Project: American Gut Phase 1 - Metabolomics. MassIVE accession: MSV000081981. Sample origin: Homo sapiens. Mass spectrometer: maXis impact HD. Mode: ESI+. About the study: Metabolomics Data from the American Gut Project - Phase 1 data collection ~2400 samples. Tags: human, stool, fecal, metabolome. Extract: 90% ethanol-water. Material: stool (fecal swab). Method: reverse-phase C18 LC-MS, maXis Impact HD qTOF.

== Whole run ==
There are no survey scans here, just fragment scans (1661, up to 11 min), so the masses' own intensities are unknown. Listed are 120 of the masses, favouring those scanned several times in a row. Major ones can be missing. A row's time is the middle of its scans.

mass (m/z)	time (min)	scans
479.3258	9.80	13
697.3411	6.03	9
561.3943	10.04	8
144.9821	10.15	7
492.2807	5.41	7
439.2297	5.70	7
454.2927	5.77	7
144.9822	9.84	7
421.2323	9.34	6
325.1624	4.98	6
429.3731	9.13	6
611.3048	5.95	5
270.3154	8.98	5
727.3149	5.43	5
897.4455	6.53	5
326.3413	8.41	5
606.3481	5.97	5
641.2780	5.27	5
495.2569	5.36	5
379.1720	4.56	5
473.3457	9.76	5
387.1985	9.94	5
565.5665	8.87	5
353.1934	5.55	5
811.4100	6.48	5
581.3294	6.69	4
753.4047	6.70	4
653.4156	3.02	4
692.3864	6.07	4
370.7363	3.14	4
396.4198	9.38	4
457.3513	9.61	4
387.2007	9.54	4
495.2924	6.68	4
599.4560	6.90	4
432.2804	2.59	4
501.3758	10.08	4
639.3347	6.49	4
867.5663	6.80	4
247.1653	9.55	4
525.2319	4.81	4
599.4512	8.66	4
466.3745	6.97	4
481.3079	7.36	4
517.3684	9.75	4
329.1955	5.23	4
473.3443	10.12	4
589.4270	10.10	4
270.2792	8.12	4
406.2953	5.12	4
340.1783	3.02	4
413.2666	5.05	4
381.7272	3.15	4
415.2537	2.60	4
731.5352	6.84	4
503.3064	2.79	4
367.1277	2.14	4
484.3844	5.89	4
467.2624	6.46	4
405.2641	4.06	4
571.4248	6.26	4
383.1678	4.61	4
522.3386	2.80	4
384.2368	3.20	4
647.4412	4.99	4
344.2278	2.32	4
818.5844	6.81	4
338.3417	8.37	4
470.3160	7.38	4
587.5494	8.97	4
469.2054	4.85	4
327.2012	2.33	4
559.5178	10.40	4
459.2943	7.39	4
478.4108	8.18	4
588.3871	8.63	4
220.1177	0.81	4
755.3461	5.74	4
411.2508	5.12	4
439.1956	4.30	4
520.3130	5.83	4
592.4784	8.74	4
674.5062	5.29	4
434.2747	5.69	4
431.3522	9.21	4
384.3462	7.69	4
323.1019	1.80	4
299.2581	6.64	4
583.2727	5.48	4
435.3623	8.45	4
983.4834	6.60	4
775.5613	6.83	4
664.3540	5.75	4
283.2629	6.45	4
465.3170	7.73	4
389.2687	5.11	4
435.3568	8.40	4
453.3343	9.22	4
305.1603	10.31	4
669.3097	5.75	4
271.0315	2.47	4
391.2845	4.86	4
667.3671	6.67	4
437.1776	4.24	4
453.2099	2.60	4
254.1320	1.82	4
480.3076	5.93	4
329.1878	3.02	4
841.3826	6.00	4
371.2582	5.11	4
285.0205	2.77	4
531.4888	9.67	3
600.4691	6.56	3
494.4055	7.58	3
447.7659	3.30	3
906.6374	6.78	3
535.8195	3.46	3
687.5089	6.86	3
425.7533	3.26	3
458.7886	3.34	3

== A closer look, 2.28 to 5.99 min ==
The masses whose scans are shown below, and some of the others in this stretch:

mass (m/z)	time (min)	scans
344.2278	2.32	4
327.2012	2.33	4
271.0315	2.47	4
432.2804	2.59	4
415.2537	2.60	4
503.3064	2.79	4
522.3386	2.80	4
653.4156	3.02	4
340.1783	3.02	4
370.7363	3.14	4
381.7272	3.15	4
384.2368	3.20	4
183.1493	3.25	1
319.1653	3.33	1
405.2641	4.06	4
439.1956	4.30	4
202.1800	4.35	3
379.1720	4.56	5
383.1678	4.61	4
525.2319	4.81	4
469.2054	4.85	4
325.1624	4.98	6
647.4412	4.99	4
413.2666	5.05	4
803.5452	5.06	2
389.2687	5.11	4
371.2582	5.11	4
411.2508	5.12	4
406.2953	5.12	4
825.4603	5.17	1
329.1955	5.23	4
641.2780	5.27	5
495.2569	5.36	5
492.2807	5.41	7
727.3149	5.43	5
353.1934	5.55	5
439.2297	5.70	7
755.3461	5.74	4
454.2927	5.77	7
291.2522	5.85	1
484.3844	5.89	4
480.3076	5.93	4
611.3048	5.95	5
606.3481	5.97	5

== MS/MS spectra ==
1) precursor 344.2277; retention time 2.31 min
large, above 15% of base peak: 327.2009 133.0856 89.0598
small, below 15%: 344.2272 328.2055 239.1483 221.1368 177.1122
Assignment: [M+NH4]+ of C14H30O8: heptaethylene glycol, OCCOCCOCCOCCOCCOCCOCCO. Confidence 0.97. Likely class: Organooxygen compounds.
Fragment ions:
- 344.2272 C14H34NO8+ (precursor)
- 327.2009 C14H31O8+
- 177.1122 C8H17O4+ (*CCOCCOCCOCCO)
- 133.0856 C6H13O3+ (*CCOCCOCCO)
- 89.0598 C4H9O2+ (*CCOCCO)
Structure candidates for C14H30O8 [M+NH4]+, most likely first:
- heptaethylene glycol, OCCOCCOCCOCCOCCOCCOCCO (0.97)
- other (0.03)

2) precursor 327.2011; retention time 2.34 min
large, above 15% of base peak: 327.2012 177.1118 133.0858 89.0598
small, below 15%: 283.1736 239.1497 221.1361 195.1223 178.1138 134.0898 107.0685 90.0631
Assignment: Comes out with scan 1, and the two masses fit one molecule, C14H30O8, as [M+NH4]+ there and [M+H]+ here. That would make the ion C14H31O8+.
Fragment ions:
- 327.2012 C14H31O8+ (precursor)
- 283.1736 C12H27O7+
- 239.1497 C10H23O6+
- 177.1118 C8H17O4+
- 133.0858 C6H13O3+
- 89.0598 C4H9O2+

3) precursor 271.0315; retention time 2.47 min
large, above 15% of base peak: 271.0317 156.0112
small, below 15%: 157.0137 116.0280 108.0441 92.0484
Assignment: C9H10N4O2S2, seen as [M+H]+. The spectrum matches sulfamethizole, Cc1nnc(NS(=O)(=O)c2ccc(N)cc2)s1 (MSI level 2).
Fragment ions:
- 271.0317 C9H11N4O2S2+ (precursor)
- 156.0112 C6H6NO2S+ (*S(=O)(=O)c1ccc(N)cc1)
- 116.0280 C3H6N3S+
- 108.0441 C6H6NO+
- 92.0484 C6H6N+ (*c1ccc(N)cc1)

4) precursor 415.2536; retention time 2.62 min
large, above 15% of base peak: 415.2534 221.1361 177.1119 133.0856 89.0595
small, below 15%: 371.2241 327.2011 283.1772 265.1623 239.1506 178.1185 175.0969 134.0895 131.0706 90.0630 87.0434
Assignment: Putatively Nonaethylene glycol (C18H38O10, [M+H]+): OCCOCCOCCOCCOCCOCCOCCOCCOCCO. Class: Organic oxygen compounds > Organooxygen compounds.
Fragment ions:
- 415.2534 C18H39O10+ (precursor)
- 327.2011 C14H31O8+ (*OCCOCCOCCOCCOCCOCCOCCO)
- 177.1119 C8H17O4+ (*CCOCCOCCOCCO)
- 175.0969 C8H15O4+
- 133.0856 C6H13O3+ (*CCOCCOCCO)
- 131.0706 C6H11O3+
- 89.0595 C4H9O2+ (*CCOCCO)
- 87.0434 C4H7O2+

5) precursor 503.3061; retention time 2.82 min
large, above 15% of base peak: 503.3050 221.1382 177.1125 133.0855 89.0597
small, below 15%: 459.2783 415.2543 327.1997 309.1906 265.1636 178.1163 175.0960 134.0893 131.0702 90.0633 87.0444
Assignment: Level 2: undecaethylene glycol | C22H46O12 | [M+H]+ | OCCOCCOCCOCCOCCOCCOCCOCCOCCOCCOCCO. (Organic oxygen compounds / Organooxygen compounds).
Fragment ions:
- 503.3050 C22H47O12+ (precursor)
- 327.1997 C14H31O8+ (*OCCOCCOCCOCCOCCOCCOCCO)
- 265.1636 C12H25O6+ (*CCOCCOCCOCCOCCOCCO)
- 221.1382 C10H21O5+ (*CCOCCOCCOCCOCCO)
- 177.1125 C8H17O4+ (*CCOCCOCCOCCO)
- 175.0960 C8H15O4+
- 133.0855 C6H13O3+ (*CCOCCOCCO)
- 131.0702 C6H11O3+
- 89.0597 C4H9O2+ (*CCOCCO)
- 87.0444 C4H7O2+

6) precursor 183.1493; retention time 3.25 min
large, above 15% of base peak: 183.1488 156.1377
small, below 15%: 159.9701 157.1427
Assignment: Ion C10H19N2O+, likely [M+H]+ of C10H18N2O; structure open. Confidence 0.99.
Fragment ions:
- 183.1488 C10H19N2O+ (precursor)
- 156.1377 C9H18NO+

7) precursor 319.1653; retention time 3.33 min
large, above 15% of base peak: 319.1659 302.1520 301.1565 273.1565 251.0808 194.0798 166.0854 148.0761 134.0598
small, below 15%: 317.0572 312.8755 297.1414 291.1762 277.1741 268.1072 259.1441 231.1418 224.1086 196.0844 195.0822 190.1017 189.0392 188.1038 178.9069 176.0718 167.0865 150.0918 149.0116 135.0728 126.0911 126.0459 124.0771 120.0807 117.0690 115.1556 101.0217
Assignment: Ion C17H23N2O4+, likely [M+H]+ of C17H22N2O4; structure open. Confidence 0.92.
Fragment ions:
- 319.1659 C17H23N2O4+ (precursor)
- 259.1441 C15H19N2O2+
- 194.0798 C10H12NO3+
- 166.0854 C9H12NO2+
- 150.0918 C9H12NO+
- 148.0761 C9H10NO+
- 134.0598 C8H8NO+
- 126.0911 C7H12NO+
- 120.0807 C8H10N+
- 117.0690 C9H9+

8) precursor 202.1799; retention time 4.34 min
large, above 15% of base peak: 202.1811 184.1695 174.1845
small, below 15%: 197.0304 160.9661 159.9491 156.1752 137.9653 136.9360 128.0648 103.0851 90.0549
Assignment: Ion C11H24NO2+, likely [M+H]+ of C11H23NO2; structure open. Confidence 0.95.
Fragment ions:
- 202.1811 C11H24NO2+ (precursor)
- 184.1695 C11H22NO+
- 174.1845 C10H24NO+
- 156.1752 C10H22N+
- 90.0549 C3H8NO2+

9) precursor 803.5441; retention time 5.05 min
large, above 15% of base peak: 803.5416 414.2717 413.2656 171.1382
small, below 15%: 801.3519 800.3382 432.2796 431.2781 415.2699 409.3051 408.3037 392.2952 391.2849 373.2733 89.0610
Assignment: Composition C48H76NaO8+; not identified further. Confidence 1.00. Likely class: Steroids and steroid derivatives.
Fragment ions:
- 803.5416 C48H76NaO8+ (precursor)
- 409.3051 C26H42NaO2+
- 391.2849 C24H39O4+
- 373.2733 C24H37O3+
- 171.1382 C10H19O2+

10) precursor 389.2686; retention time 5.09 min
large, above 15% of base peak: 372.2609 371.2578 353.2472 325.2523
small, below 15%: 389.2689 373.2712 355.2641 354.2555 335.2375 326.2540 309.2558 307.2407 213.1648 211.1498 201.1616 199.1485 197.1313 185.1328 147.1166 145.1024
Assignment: Composition C24H37O4+; not identified further. Confidence 1.00. Likely class: Steroids and steroid derivatives.
Fragment ions:
- 389.2689 C24H37O4+ (precursor)
- 371.2578 C24H35O3+
- 353.2472 C24H33O2+
- 335.2375 C24H31O+
- 325.2523 C23H33O+
- 309.2558 C23H33+
- 307.2407 C23H31+
- 199.1485 C15H19+
- 197.1313 C15H17+
- 147.1166 C11H15+

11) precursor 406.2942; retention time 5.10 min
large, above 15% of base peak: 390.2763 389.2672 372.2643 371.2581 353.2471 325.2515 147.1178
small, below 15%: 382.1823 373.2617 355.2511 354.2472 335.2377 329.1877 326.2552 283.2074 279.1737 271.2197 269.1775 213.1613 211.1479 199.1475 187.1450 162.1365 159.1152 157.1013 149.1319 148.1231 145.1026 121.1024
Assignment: Ion C24H40NO4+, likely [M+NH4]+ of C24H36O4; structure open. Confidence 0.96. Likely class: Steroids and steroid derivatives.
Fragment ions:
- 390.2763 C24H38O4+•
- 389.2672 C24H37O4+
- 371.2581 C24H35O3+
- 353.2471 C24H33O2+
- 335.2377 C24H31O+
- 325.2515 C23H33O+
- 211.1479 C16H19+
- 199.1475 C15H19+
- 157.1013 C12H13+
- 149.1319 C11H17+
Structure candidates for C24H36O4 [M+NH4]+, most likely first:
- 3,12-Diketocholanic acid, CC(CCC(=O)O)C1CCC2C3CCC4CC(=O)CCC4(C)C3CC(=O)C12C (0.40)
- 3,7-Diketocholanic acid, CC(CCC(=O)O)C1CCC2C3C(=O)CC4CC(=O)CCC4(C)C3CCC12C (0.03)
- other (0.57)

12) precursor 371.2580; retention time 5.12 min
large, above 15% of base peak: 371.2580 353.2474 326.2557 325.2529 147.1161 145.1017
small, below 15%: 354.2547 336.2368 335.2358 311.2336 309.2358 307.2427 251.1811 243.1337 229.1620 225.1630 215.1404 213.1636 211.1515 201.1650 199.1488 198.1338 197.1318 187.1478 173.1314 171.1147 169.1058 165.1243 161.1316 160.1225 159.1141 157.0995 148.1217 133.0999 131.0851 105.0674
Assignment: Comes out with scan 11, and together they fit one molecule, C24H36O4, as [M+NH4]+ there and [M+H-H2O]+ here. So this ion is probably C24H35O3+.
Fragment ions:
- 371.2580 C24H35O3+ (precursor)
- 354.2547 C24H34O2+•
- 353.2474 C24H33O2+
- 335.2358 C24H31O+
- 325.2529 C23H33O+
- 307.2427 C23H31+
- 225.1630 C17H21+
- 213.1636 C16H21+
- 199.1488 C15H19+
- 197.1318 C15H17+
- 187.1478 C14H19+
- 173.1314 C13H17+
- 161.1316 C12H17+
- 147.1161 C11H15+
- 145.1017 C11H13+
- 131.0851 C10H11+

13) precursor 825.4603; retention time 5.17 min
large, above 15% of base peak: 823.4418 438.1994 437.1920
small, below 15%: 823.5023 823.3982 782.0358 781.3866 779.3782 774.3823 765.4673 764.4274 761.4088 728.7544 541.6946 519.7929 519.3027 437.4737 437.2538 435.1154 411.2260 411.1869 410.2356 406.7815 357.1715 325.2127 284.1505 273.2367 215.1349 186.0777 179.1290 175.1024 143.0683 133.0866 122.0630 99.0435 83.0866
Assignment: Low-mass fragments fit 133.0866 C6H13O3+.

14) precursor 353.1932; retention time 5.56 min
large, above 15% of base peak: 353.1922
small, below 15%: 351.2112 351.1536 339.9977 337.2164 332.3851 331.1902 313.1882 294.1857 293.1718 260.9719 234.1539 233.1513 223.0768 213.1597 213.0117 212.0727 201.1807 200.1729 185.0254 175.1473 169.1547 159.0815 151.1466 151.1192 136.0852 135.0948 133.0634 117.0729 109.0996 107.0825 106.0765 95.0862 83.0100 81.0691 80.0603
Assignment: Composition C17H30NaO6+; not identified further. Confidence 0.93.
Fragment ions:
- 353.1922 C17H30NaO6+ (precursor)
- 293.1718 C15H26NaO4+
- 233.1513 C13H22NaO2+
- 175.1473 C13H19+
- 95.0862 C7H11+
- 83.0100 C2H4NaO2+
- 81.0691 C6H9+

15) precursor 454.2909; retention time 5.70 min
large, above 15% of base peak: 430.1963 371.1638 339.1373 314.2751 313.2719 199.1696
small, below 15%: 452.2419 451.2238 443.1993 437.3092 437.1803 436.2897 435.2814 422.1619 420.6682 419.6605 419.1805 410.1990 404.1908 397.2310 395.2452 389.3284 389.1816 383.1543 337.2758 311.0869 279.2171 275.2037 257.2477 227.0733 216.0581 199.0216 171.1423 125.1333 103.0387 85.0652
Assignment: lysophosphatidylethanolamine; LPE 16:0; C21H44NO7P; [M+H]+.
Fragment ions:
- 313.2719 C19H37O3+
- 257.2477 C16H33O2+
- 199.1696 C12H23O2+
- 103.0387 C4H7O3+
- 85.0652 C5H9O+

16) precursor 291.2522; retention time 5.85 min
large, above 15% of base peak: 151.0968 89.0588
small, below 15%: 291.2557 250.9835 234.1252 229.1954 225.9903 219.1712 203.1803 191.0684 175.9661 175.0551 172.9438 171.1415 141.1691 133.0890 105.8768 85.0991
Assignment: Ion C16H35O4+, likely [M+H]+ of C16H34O4; structure open. Confidence 0.91. Likely class: Organooxygen compounds.
Fragment ions:
- 291.2557 C16H35O4+ (precursor)
- 151.0968 C6H15O4+
Structure candidates for C16H34O4 [M+H]+, most likely first:
- 2-[2-(2-decoxyethoxy)ethoxy]ethanol, CCCCCCCCCCOCCOCCOCCO (0.44)
- 2-[2-[2-(3-methylnonoxy)ethoxy]ethoxy]ethanol, CCCCCCC(C)CCOCCOCCOCCO (0.04)
- 2-[2-[2-(2-methylnonoxy)ethoxy]ethoxy]ethanol, CCCCCCCC(C)COCCOCCOCCO (0.04)
- other (0.48)

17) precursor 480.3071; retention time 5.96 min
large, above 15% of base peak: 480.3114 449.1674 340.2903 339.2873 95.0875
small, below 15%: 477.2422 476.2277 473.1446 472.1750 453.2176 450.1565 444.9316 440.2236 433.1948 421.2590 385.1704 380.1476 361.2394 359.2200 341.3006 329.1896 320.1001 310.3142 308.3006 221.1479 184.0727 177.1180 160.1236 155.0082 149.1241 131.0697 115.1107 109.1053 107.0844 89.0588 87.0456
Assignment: Formula only (level 4): ion C23H47NO7P+; adduct uncertain.
Fragment ions:
- 480.3114 C23H47NO7P+ (precursor)
- 359.2200 C15H36O7P+
- 339.2873 C21H39O3+
- 184.0727 C5H15NO4P+
- 131.0697 C6H11O3+
- 115.1107 C7H15O+
- 107.0844 C8H11+
- 89.0588 C4H9O2+

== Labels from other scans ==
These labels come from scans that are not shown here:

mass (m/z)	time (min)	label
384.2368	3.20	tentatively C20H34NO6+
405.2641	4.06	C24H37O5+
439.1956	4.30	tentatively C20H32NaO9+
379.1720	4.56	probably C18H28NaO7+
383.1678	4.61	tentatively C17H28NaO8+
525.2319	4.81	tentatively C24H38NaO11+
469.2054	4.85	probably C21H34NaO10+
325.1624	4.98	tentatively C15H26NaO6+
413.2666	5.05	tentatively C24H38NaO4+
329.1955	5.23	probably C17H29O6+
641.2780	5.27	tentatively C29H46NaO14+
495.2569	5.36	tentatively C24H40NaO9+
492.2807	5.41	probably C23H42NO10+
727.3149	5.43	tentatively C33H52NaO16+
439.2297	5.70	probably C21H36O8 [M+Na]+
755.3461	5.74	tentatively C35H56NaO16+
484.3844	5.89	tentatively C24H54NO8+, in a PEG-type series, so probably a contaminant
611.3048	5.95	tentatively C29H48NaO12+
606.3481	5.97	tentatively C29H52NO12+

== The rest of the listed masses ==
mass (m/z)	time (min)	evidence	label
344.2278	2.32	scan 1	heptaethylene glycol, C14H30O8 [M+NH4]+, usually a lab contaminant
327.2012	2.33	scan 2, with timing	probably [M+H]+ of the molecule that gives 344.2278 (heptaethylene glycol), usually a lab contaminant
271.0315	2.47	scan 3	putatively sulfamethizole, C9H10N4O2S2 [M+H]+, often an added standard
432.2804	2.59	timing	probably [M+NH4]+ of the molecule that gives 415.2537 (putatively Nonaethylene glycol), usually a lab contaminant
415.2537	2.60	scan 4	putatively Nonaethylene glycol, C18H38O10 [M+H]+, usually a lab contaminant
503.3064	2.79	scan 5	putatively undecaethylene glycol, C22H46O12 [M+H]+, usually a lab contaminant
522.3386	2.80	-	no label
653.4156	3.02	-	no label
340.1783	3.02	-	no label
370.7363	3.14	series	likely an ethoxylated polymer, one of a series 44.026 Da apart in neutral mass
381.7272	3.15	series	likely an ethoxylated polymer, one of a series 44.026 Da apart in neutral mass
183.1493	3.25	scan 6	probably C10H18N2O [M+H]+
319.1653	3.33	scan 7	probably C17H22N2O4 [M+H]+
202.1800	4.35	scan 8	probably C11H23NO2 [M+H]+
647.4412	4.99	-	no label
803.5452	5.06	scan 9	C48H76NaO8+
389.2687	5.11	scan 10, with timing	probably [M+H]+ of the molecule that gives 406.2953 (C24H36O4)
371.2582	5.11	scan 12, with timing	probably [M+H-H2O]+ of the molecule that gives 406.2953 (C24H36O4)
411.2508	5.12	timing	probably [M+Na]+ of the molecule that gives 406.2953 (C24H36O4)
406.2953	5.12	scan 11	probably C24H36O4 [M+NH4]+
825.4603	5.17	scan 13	no label
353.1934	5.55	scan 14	C17H30NaO6+
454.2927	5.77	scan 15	LPE 16:0, C21H44NO7P [M+H]+
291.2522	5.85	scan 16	probably C16H34O4 [M+H]+
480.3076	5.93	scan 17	C23H47NO7P+

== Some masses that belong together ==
- At 2.32 min, 2 masses probably come from one molecule, heptaethylene glycol (C14H30O8), usually a lab contaminant: 344.2278 [M+NH4]+ and 327.2012 [M+H]+.
- At 2.60 min, 2 masses probably come from one molecule, putatively Nonaethylene glycol (C18H38O10), usually a lab contaminant: 415.2537 [M+H]+ and 432.2804 [M+NH4]+.
- At 5.12 min, 4 masses probably come from one molecule, C24H36O4: 406.2953 [M+NH4]+, 389.2687 [M+H]+, 411.2508 [M+Na]+ and 371.2582 [M+H-H2O]+.